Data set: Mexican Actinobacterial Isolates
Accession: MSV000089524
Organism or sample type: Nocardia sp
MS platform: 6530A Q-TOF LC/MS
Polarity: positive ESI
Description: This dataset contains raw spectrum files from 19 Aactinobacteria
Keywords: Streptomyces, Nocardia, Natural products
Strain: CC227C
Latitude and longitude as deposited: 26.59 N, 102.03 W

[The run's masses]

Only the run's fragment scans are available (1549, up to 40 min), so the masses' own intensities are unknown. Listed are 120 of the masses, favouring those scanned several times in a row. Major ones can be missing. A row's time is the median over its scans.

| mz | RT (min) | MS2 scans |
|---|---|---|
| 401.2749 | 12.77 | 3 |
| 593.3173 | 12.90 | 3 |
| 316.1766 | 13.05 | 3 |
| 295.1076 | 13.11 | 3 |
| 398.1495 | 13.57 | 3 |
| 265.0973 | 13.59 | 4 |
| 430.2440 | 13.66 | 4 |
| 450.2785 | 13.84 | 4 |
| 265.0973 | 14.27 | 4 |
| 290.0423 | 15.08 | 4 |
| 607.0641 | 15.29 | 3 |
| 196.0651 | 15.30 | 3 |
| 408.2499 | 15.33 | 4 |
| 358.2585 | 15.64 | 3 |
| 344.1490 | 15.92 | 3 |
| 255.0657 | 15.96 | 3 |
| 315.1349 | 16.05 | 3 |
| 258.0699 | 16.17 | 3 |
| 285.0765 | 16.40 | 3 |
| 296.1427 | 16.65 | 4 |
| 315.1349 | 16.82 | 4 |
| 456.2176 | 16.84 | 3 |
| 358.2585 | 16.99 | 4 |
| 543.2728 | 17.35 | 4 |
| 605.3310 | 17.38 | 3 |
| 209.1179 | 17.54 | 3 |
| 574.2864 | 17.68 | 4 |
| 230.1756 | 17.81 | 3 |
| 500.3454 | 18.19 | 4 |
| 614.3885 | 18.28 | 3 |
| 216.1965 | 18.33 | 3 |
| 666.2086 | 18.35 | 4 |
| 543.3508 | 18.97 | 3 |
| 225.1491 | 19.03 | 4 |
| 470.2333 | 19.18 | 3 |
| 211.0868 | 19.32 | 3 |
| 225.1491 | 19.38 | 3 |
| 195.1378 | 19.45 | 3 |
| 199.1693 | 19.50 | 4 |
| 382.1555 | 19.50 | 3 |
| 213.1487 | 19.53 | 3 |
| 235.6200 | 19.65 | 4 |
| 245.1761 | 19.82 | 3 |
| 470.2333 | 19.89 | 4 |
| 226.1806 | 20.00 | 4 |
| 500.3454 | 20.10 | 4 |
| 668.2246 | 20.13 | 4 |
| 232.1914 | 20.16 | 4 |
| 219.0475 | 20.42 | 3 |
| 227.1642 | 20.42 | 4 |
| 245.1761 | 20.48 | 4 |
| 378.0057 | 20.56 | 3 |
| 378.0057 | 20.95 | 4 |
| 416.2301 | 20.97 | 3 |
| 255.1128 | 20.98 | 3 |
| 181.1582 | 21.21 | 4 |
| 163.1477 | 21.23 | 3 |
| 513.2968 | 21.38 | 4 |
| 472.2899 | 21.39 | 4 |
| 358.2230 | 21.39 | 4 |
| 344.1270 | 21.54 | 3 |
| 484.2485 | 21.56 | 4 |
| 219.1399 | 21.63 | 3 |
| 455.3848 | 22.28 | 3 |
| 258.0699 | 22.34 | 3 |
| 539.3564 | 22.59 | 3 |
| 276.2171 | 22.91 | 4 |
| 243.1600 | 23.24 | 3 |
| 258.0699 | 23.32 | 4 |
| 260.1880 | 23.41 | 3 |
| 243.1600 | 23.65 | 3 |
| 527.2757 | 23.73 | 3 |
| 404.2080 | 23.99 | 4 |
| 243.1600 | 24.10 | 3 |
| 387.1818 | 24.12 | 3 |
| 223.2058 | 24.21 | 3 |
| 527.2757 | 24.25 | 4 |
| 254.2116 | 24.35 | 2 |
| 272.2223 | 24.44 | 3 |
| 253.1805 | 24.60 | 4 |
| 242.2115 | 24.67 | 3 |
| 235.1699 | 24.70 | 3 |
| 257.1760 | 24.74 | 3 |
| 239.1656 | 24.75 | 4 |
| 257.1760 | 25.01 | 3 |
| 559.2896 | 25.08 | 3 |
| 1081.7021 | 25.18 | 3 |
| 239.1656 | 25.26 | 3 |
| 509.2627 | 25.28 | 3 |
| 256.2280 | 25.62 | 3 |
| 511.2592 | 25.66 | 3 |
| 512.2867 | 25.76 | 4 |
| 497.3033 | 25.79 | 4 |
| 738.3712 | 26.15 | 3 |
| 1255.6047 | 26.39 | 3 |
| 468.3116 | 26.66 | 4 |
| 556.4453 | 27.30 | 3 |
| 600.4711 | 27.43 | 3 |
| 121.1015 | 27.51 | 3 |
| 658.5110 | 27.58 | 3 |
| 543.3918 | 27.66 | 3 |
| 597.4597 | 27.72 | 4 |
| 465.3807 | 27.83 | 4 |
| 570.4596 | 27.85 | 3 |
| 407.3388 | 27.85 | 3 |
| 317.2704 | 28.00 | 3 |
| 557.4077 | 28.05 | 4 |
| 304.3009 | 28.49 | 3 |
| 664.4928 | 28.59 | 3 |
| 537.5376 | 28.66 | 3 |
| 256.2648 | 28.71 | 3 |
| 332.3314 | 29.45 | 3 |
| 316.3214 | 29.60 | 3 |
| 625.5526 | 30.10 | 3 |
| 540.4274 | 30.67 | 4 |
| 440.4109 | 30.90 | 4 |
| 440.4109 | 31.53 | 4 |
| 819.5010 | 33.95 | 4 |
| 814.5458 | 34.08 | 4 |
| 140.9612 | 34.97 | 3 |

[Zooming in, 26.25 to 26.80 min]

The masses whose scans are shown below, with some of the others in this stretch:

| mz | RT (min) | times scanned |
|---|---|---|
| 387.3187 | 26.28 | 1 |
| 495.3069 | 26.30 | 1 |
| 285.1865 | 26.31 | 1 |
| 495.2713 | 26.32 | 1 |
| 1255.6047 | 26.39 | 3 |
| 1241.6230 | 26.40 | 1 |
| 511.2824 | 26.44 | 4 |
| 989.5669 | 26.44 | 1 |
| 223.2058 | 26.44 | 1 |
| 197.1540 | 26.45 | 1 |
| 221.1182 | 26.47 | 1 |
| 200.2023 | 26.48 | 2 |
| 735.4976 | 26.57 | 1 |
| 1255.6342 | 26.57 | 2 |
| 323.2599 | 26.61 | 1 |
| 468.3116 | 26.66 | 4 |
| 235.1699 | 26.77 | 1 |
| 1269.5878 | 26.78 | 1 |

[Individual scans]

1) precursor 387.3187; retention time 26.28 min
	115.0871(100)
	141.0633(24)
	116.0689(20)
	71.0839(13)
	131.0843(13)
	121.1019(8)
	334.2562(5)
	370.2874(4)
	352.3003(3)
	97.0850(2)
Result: Ion formula probably C21H43N2O4+.
Peak formulas, by exact mass: 71.0839 = C5H11+; 115.0871 = C5H11N2O+; 116.0689 = C5H10NO2+; 121.1019 = C9H13+; 131.0843 = C10H11+

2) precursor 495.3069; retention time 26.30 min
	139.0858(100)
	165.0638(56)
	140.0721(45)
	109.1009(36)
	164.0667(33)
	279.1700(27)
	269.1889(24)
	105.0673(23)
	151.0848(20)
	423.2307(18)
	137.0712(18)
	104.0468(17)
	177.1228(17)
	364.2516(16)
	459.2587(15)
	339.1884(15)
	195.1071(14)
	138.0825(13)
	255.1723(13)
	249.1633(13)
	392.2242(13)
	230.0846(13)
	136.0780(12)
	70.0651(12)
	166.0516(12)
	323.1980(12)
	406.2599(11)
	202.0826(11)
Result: Fragments with one fitting formula: 140.0721 C7H10NO2+, 70.0651 C4H8N+. Formula: undetermined. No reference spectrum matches.

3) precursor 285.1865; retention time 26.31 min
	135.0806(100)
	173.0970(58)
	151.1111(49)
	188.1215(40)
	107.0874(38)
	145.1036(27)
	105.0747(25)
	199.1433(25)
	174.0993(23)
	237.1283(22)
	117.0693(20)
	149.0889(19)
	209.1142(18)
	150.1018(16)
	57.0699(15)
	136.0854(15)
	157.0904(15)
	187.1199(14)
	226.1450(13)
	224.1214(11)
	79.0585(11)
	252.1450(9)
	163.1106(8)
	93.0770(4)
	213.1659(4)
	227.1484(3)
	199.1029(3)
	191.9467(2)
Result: Likely formula C19H24O2 ([M+H]+, ion C19H25O2+).
Peak formulas, by exact mass: 57.0699 = C4H9+; 117.0693 = C9H9+ (loss of C10H16O2); 135.0806 = C9H11O+ (loss of C10H14O); 151.1111 = C10H15O+ (loss of C9H10O); 163.1106 = C11H15O+ (loss of C8H10O); 173.0970 = C12H13O+ (loss of C7H12O); 237.1283 = C17H17O+

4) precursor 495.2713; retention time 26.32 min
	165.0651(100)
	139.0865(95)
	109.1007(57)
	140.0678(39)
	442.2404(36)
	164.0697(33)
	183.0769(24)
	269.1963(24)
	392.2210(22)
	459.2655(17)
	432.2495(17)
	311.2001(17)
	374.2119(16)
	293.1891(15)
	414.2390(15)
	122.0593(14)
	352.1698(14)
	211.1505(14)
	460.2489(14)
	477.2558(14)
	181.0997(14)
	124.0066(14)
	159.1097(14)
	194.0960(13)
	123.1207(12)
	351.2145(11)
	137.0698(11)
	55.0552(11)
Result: Precursor loses H2O to 477.2558. Fragments with one fitting formula: 55.0552 C4H7+. Formula: undetermined. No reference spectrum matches.

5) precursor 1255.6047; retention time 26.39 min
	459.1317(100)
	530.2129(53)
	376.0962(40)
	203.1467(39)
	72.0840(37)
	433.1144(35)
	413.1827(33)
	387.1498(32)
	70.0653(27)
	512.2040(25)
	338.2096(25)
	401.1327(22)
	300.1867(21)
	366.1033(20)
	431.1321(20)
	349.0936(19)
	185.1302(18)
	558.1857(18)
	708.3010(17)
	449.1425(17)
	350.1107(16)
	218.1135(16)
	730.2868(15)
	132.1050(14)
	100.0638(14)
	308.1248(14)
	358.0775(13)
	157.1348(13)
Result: Fragments with one fitting formula: 157.1348 C8H17N2O+, 70.0653 C4H8N+. Formula: undetermined. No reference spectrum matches.

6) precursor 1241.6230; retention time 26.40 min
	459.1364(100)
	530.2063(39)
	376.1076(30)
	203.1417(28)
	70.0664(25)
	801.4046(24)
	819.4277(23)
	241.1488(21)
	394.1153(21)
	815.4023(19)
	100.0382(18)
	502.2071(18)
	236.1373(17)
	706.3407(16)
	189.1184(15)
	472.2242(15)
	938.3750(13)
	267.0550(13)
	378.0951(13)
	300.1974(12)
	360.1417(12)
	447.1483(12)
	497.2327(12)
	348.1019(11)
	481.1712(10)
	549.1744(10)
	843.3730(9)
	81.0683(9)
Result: Likely formula C61H84N12O16 ([M+H]+, ion C61H85N12O16+). A better scan would help confirm this.
Chance of each structure for C61H84N12O16 [M+H]+: Cc1c2oc3c(C)ccc(C(=O)NC4C(=O)NC(C(C)C)C(=O)N5CCCC5C(=O)N(C)CC(=O)N(C)C(C(C)C)C(=O)OC4C)c3nc-2c(C(=O)NC2C(=O)NC(C(C)C)C(=O)N3CCC3C(=O)N(C)CC(=O)N(C)C(C(C)C)C(=O)OC2C)c(N)c1=O (27%); Cc1ccc(C(=O)NC2C(=O)NC(C(C)C)C(=O)N3CCCC3C(=O)N(C)CC(=O)N(C)C(C(C)C)C(=O)OC2C)c2nc3c(C(=O)NC4C(=O)NC(C(C)C)C(=O)N5CCCC5C(=O)N(C)CC(=O)N(C)C(C(C)C)C(=O)OC4C)c(N)c(=O)cc-3oc12 (14%); Azetomycin I, Cc1c2oc3c(C)ccc(C(=O)NC4C(O)=NC(C(C)C)C(=O)N5CCC5C(=O)N(C)CC(=O)N(C)C(C(C)C)C(=O)OC4C)c3nc-2c(C(=O)NC2C(O)=NC(C(C)C)C(=O)N3CCCC3C(=O)N(C)CC(=O)N(C)C(C(C)C)C(=O)OC2C)c(N)c1=O (5%); Aurantin III, Cc1c2oc3cccc(C(=O)NC4C(O)=NC(C(C)C)C(=O)N5CCCC5C(=O)N(C)CC(=O)N(C)C(C(C)C)C(=O)OC4C)c3nc-2c(C(=O)NC2C(O)=NC(C(C)C)C(=O)N3CCCC3C(=O)N(C)CC(=O)N(C)C(C(C)C)C(=O)OC2C)c(N)c1=O (5%); Actinomycin Do, Cc1c2oc3c(C)ccc(C(=O)NC4C(O)=NC(C(C)C)C(=O)N5CCCC5C(=O)N(C)CC(=O)N(C)C(C(C)C)C(=O)OC4C)c3nc-2c(C(=O)NC2C(O)=NC(C(C)C)C(=O)N3CCCC3C(O)=NCC(=O)N(C)C(C(C)C)C(=O)OC2C)c(N)c1=O (3%); not listed (46%)
Peak formulas, by exact mass: 70.0664 = C4H8N+; 81.0683 = C6H9+; 100.0382 = C4H6NO2+; 203.1417 = C14H19O+

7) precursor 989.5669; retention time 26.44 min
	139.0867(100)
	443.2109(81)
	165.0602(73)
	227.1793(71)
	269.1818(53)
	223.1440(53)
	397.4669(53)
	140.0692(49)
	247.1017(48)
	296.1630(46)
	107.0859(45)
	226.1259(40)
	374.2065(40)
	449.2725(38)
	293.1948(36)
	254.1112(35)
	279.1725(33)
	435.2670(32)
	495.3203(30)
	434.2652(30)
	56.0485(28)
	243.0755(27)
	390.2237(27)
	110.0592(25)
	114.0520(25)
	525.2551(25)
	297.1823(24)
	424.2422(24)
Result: Fragments with one fitting formula: 107.0859 C8H11+, 56.0485 C3H6N+. Formula: undetermined. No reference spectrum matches.

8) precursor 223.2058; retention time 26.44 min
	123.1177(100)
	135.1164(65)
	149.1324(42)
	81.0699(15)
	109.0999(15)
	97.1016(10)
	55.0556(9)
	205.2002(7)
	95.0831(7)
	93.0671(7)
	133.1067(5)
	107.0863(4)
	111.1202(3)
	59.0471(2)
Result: Composition C15H27O+; not identified further.
Peak formulas, by exact mass: 55.0556 = C4H7+ (loss of C11H20O); 81.0699 = C6H9+ (loss of C9H18O); 97.1016 = C7H13+ (loss of C8H14O); 107.0863 = C8H11+ (loss of C7H16O); 109.0999 = C8H13+ (loss of C7H14O); 123.1177 = C9H15+ (loss of C6H12O); 135.1164 = C10H15+ (loss of C5H12O); 149.1324 = C11H17+ (loss of C4H10O)

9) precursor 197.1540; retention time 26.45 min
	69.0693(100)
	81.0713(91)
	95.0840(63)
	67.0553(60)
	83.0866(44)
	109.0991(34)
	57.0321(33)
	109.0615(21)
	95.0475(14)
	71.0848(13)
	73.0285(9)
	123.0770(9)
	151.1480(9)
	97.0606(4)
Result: Composition C12H21O2+; not identified further.
Peak formulas, by exact mass: 57.0321 = C3H5O+ (loss of C9H16O); 67.0553 = C5H7+ (loss of C7H14O2); 69.0693 = C5H9+ (loss of C7H12O2); 71.0848 = C5H11+ (loss of C7H10O2); 73.0285 = C3H5O2+ (loss of C9H16); 81.0713 = C6H9+ (loss of C6H12O2); 83.0866 = C6H11+ (loss of C6H10O2); 95.0475 = C6H7O+ (loss of C6H14O); 95.0840 = C7H11+ (loss of C5H10O2); 109.0991 = C8H13+ (loss of C4H8O2); 151.1480 = C11H19+ (loss of CH2O2)

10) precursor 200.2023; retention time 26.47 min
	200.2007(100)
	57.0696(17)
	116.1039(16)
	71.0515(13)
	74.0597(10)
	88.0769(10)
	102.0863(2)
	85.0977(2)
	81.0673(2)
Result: Likely formula C12H25NO ([M+H]+, ion C12H26NO+). A better scan would help confirm this.
Chance of each structure for C12H25NO [M+H]+: Dodecanamide, CCCCCCCCCCCC(N)=O (29%); amylamine-C7:0, CCCCCCC(=O)NCCCCC (4%); N-decylacetamide, CCCCCCCCCCNC(C)=O (3%); not listed (64%)
Peak formulas, by exact mass: 57.0696 = C4H9+ (loss of C8H17NO); 74.0597 = C3H8NO+ (loss of C9H18); 88.0769 = C4H10NO+ (loss of C8H16); 200.2007 = C12H26NO+ precursor

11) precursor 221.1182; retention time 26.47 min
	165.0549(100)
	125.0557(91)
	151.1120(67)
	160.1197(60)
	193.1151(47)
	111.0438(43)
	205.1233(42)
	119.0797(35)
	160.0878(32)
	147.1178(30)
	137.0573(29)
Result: Ion formula probably C13H17O3+.

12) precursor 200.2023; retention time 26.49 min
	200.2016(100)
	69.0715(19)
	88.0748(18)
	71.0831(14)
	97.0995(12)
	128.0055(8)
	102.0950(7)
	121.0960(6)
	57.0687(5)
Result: Likely formula C12H25NO ([M+H]+, ion C12H26NO+).
Chance of each structure for C12H25NO [M+H]+: Dodecanamide, CCCCCCCCCCCC(N)=O (49%); not listed (51%)
Peak formulas, by exact mass: 57.0687 = C4H9+ (loss of C8H17NO); 69.0715 = C5H9+ (loss of C7H17NO); 88.0748 = C4H10NO+ (loss of C8H16); 97.0995 = C7H13+ (loss of C5H13NO); 200.2016 = C12H26NO+ precursor

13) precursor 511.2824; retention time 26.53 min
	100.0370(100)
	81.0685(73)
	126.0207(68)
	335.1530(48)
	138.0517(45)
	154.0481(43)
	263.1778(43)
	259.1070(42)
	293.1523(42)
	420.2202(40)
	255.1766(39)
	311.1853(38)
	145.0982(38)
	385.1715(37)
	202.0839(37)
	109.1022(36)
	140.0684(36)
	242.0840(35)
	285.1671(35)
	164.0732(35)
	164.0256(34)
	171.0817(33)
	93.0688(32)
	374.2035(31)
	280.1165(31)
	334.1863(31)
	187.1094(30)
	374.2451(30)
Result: Precursor loses C3H9NO2 to 420.2202. Fragments with one fitting formula: 109.1022 C8H13+. Formula: undetermined. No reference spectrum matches.

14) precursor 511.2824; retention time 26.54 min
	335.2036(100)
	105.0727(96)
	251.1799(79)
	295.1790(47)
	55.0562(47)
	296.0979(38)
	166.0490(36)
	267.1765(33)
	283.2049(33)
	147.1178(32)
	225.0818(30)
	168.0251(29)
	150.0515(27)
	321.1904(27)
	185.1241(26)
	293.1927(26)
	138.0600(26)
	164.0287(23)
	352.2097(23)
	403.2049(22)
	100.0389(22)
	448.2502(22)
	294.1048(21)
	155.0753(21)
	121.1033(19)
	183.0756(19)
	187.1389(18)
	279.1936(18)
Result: Ion formula probably C29H39N2O6+. This spectrum alone may not be enough to confirm it.
Peak formulas, by exact mass: 100.0389 = C4H6NO2+; 147.1178 = C11H15+; 166.0490 = C8H8NO3+; 183.0756 = C8H11N2O3+; 251.1799 = C19H23+; 283.2049 = C20H27O+; 295.1790 = C19H23N2O+; 335.2036 = C23H27O2+ (loss of C6H12N2O4); 352.2097 = C19H30NO5+ (loss of C10H9NO); 448.2502 = C28H34NO4+ (loss of CH5NO2)

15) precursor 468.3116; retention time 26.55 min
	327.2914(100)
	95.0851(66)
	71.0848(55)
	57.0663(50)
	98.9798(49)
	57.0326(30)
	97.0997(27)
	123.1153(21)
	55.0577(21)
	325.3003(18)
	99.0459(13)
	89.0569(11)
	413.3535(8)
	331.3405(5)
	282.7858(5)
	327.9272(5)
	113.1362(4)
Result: Level 3: LPE 17:0 | C22H46NO7P | [M+H]+.
Peak formulas, by exact mass: 57.0326 = C3H5O+; 71.0848 = C5H11+; 95.0851 = C7H11+; 97.0997 = C7H13+; 123.1153 = C9H15+; 327.2914 = C20H39O3+ (loss of C2H8NO4P)

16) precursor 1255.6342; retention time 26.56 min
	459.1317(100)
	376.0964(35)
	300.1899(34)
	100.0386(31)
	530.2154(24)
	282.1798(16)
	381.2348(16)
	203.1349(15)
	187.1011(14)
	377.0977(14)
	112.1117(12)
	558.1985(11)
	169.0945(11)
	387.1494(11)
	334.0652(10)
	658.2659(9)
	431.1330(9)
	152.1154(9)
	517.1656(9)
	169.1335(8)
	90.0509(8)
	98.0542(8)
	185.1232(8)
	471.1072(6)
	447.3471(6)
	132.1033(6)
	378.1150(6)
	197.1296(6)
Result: Tentatively Cc1c2oc3c(C)ccc(C(=O)NC4C(=O)NC(C(C)C)C(=O)N5CCCC5C(=O)N(C)CC(=O)N(C)C(C(C)C)C(=O)OC4C)c3nc-2c(C(=O)NC2C(=O)CC2OC(=O)C(C(C)C)N(C)C(=O)CN(C)C(=O)C2CCCN2C(=O)C(N)C(C)C)c(N)c1=O or a related isomer (C62H86N12O16, [M+H]+). Likely class: Peptidomimetics.
Peak formulas, by exact mass: 100.0386 = C4H6NO2+; 112.1117 = C7H14N+; 132.1033 = C6H14NO2+; 169.1335 = C9H17N2O+; 197.1296 = C10H17N2O2+

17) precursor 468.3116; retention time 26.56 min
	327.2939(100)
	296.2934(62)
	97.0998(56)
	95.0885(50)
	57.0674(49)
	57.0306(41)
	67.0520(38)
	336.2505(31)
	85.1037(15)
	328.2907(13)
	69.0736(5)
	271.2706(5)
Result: Composition C22H47NO7P+; not identified further. Much of the strong signal is not assigned to this ion.

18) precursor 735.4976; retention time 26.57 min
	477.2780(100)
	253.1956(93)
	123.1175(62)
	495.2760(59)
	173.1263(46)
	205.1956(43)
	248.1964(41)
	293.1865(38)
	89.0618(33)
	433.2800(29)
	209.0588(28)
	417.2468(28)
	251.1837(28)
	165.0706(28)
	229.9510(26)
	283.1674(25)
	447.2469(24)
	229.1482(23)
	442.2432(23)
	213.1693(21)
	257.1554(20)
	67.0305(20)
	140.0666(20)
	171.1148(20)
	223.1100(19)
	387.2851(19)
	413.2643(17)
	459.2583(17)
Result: Fragments with one fitting formula: 123.1175 C9H15+, 67.0305 C3H3N2+. Formula: undetermined. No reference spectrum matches.

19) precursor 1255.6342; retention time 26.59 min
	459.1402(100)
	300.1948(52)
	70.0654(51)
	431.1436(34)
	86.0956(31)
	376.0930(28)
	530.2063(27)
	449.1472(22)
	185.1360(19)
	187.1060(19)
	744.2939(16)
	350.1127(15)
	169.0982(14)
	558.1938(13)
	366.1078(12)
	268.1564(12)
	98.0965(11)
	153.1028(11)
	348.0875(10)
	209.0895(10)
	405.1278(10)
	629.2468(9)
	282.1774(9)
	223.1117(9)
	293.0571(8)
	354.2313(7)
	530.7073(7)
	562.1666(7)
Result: Tentatively Actinomycin D, Cc1c2oc3c(C)ccc(C(=O)NC4C(=O)NC(C(C)C)C(=O)N5CCCC5C(=O)N(C)CC(=O)N(C)C(C(C)C)C(=O)OC4C)c3nc-2c(C(=O)NC2C(=O)NC(C(C)C)C(=O)N3CCCC3C(=O)N(C)CC(=O)N(C)C(C(C)C)C(=O)OC2C)c(N)c1=O or a related isomer (C62H86N12O16, [M+H]+). Likely class: Peptidomimetics.
Peak formulas, by exact mass: 70.0654 = C4H8N+; 86.0956 = C5H12N+; 98.0965 = C6H12N+; 153.1028 = C8H13N2O+; 169.0982 = C8H13N2O2+; 223.1117 = C16H15O+

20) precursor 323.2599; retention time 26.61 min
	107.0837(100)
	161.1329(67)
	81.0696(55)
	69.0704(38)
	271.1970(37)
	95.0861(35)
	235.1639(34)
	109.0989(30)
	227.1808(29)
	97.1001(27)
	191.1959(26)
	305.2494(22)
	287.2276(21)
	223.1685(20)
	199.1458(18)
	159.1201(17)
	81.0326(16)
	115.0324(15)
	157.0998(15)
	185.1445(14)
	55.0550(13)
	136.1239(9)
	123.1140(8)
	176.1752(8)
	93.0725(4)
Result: Composition C20H35O3+; not identified further.
Peak formulas, by exact mass: 55.0550 = C4H7+; 69.0704 = C5H9+; 81.0326 = C5H5O+; 81.0696 = C6H9+; 95.0861 = C7H11+; 97.1001 = C7H13+; 107.0837 = C8H11+; 157.0998 = C12H13+; 161.1329 = C12H17+ (loss of C8H18O3); 223.1685 = C14H23O2+ (loss of C6H12O); 227.1808 = C17H23+; 305.2494 = C20H33O2+ (loss of H2O)

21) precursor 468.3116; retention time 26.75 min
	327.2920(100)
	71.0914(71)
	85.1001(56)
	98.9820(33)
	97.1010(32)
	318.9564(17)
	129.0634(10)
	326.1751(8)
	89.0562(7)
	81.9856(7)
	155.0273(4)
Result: lysophosphatidylethanolamine; LPE 17:0; C22H46NO7P; [M+H]+.
Peak formulas, by exact mass: 85.1001 = C6H13+; 97.1010 = C7H13+; 326.1751 = C13H29NO6P+ (loss of C9H18O); 327.2920 = C20H39O3+ (loss of C2H8NO4P)

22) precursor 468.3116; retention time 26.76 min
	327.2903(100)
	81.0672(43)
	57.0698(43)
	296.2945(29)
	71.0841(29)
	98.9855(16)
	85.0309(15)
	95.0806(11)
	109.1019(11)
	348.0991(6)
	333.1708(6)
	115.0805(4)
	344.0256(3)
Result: Lipid: LPE 17:0 (C22H46NO7P, [M+H]+).
Peak formulas, by exact mass: 57.0698 = C4H9+; 71.0841 = C5H11+; 98.9855 = H4O4P+; 109.1019 = C8H13+; 296.2945 = C19H38NO+ (loss of C3H9O6P); 327.2903 = C20H39O3+ (loss of C2H8NO4P)

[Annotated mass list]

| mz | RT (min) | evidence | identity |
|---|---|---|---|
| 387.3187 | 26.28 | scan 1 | tentatively C21H43N2O4+ |
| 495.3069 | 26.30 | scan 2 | unlabelled |
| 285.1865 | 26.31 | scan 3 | probably C19H24O2 [M+H]+ |
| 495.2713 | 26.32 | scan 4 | unlabelled |
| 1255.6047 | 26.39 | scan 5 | unlabelled |
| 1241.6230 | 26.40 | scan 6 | probably C61H84N12O16 [M+H]+ |
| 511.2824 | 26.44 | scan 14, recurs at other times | tentatively C29H39N2O6+ (perhaps background, or a peak's tail) |
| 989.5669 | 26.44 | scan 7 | unlabelled |
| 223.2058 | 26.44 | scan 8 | C15H27O+ |
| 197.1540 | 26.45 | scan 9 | C12H21O2+ |
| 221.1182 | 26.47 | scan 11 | tentatively C13H17O3+ |
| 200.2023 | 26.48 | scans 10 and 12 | probably C12H25NO [M+H]+ |
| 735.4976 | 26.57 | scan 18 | unlabelled |
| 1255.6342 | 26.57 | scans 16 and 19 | tentatively Cc1c2oc3c(C)ccc(C(=O)NC4C(=O)NC(C(C)C)C(=O)N5CCCC5C(=O)N(C)CC(=O)N(C)C(C(C)C)C(=O)OC4C)c3nc-2c(C(=O)NC2C(=O)CC2OC(=O)C(C(C)C)N(C)C(=O)CN(C)C(=O)C2CCCN2C(=O)C(N)C(C)C)c(N)c1=O or an isomer, C62H86N12O16 [M+H]+ |
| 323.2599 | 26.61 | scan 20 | C20H35O3+ |
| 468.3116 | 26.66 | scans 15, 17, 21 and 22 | LPE 17:0, C22H46NO7P [M+H]+ |
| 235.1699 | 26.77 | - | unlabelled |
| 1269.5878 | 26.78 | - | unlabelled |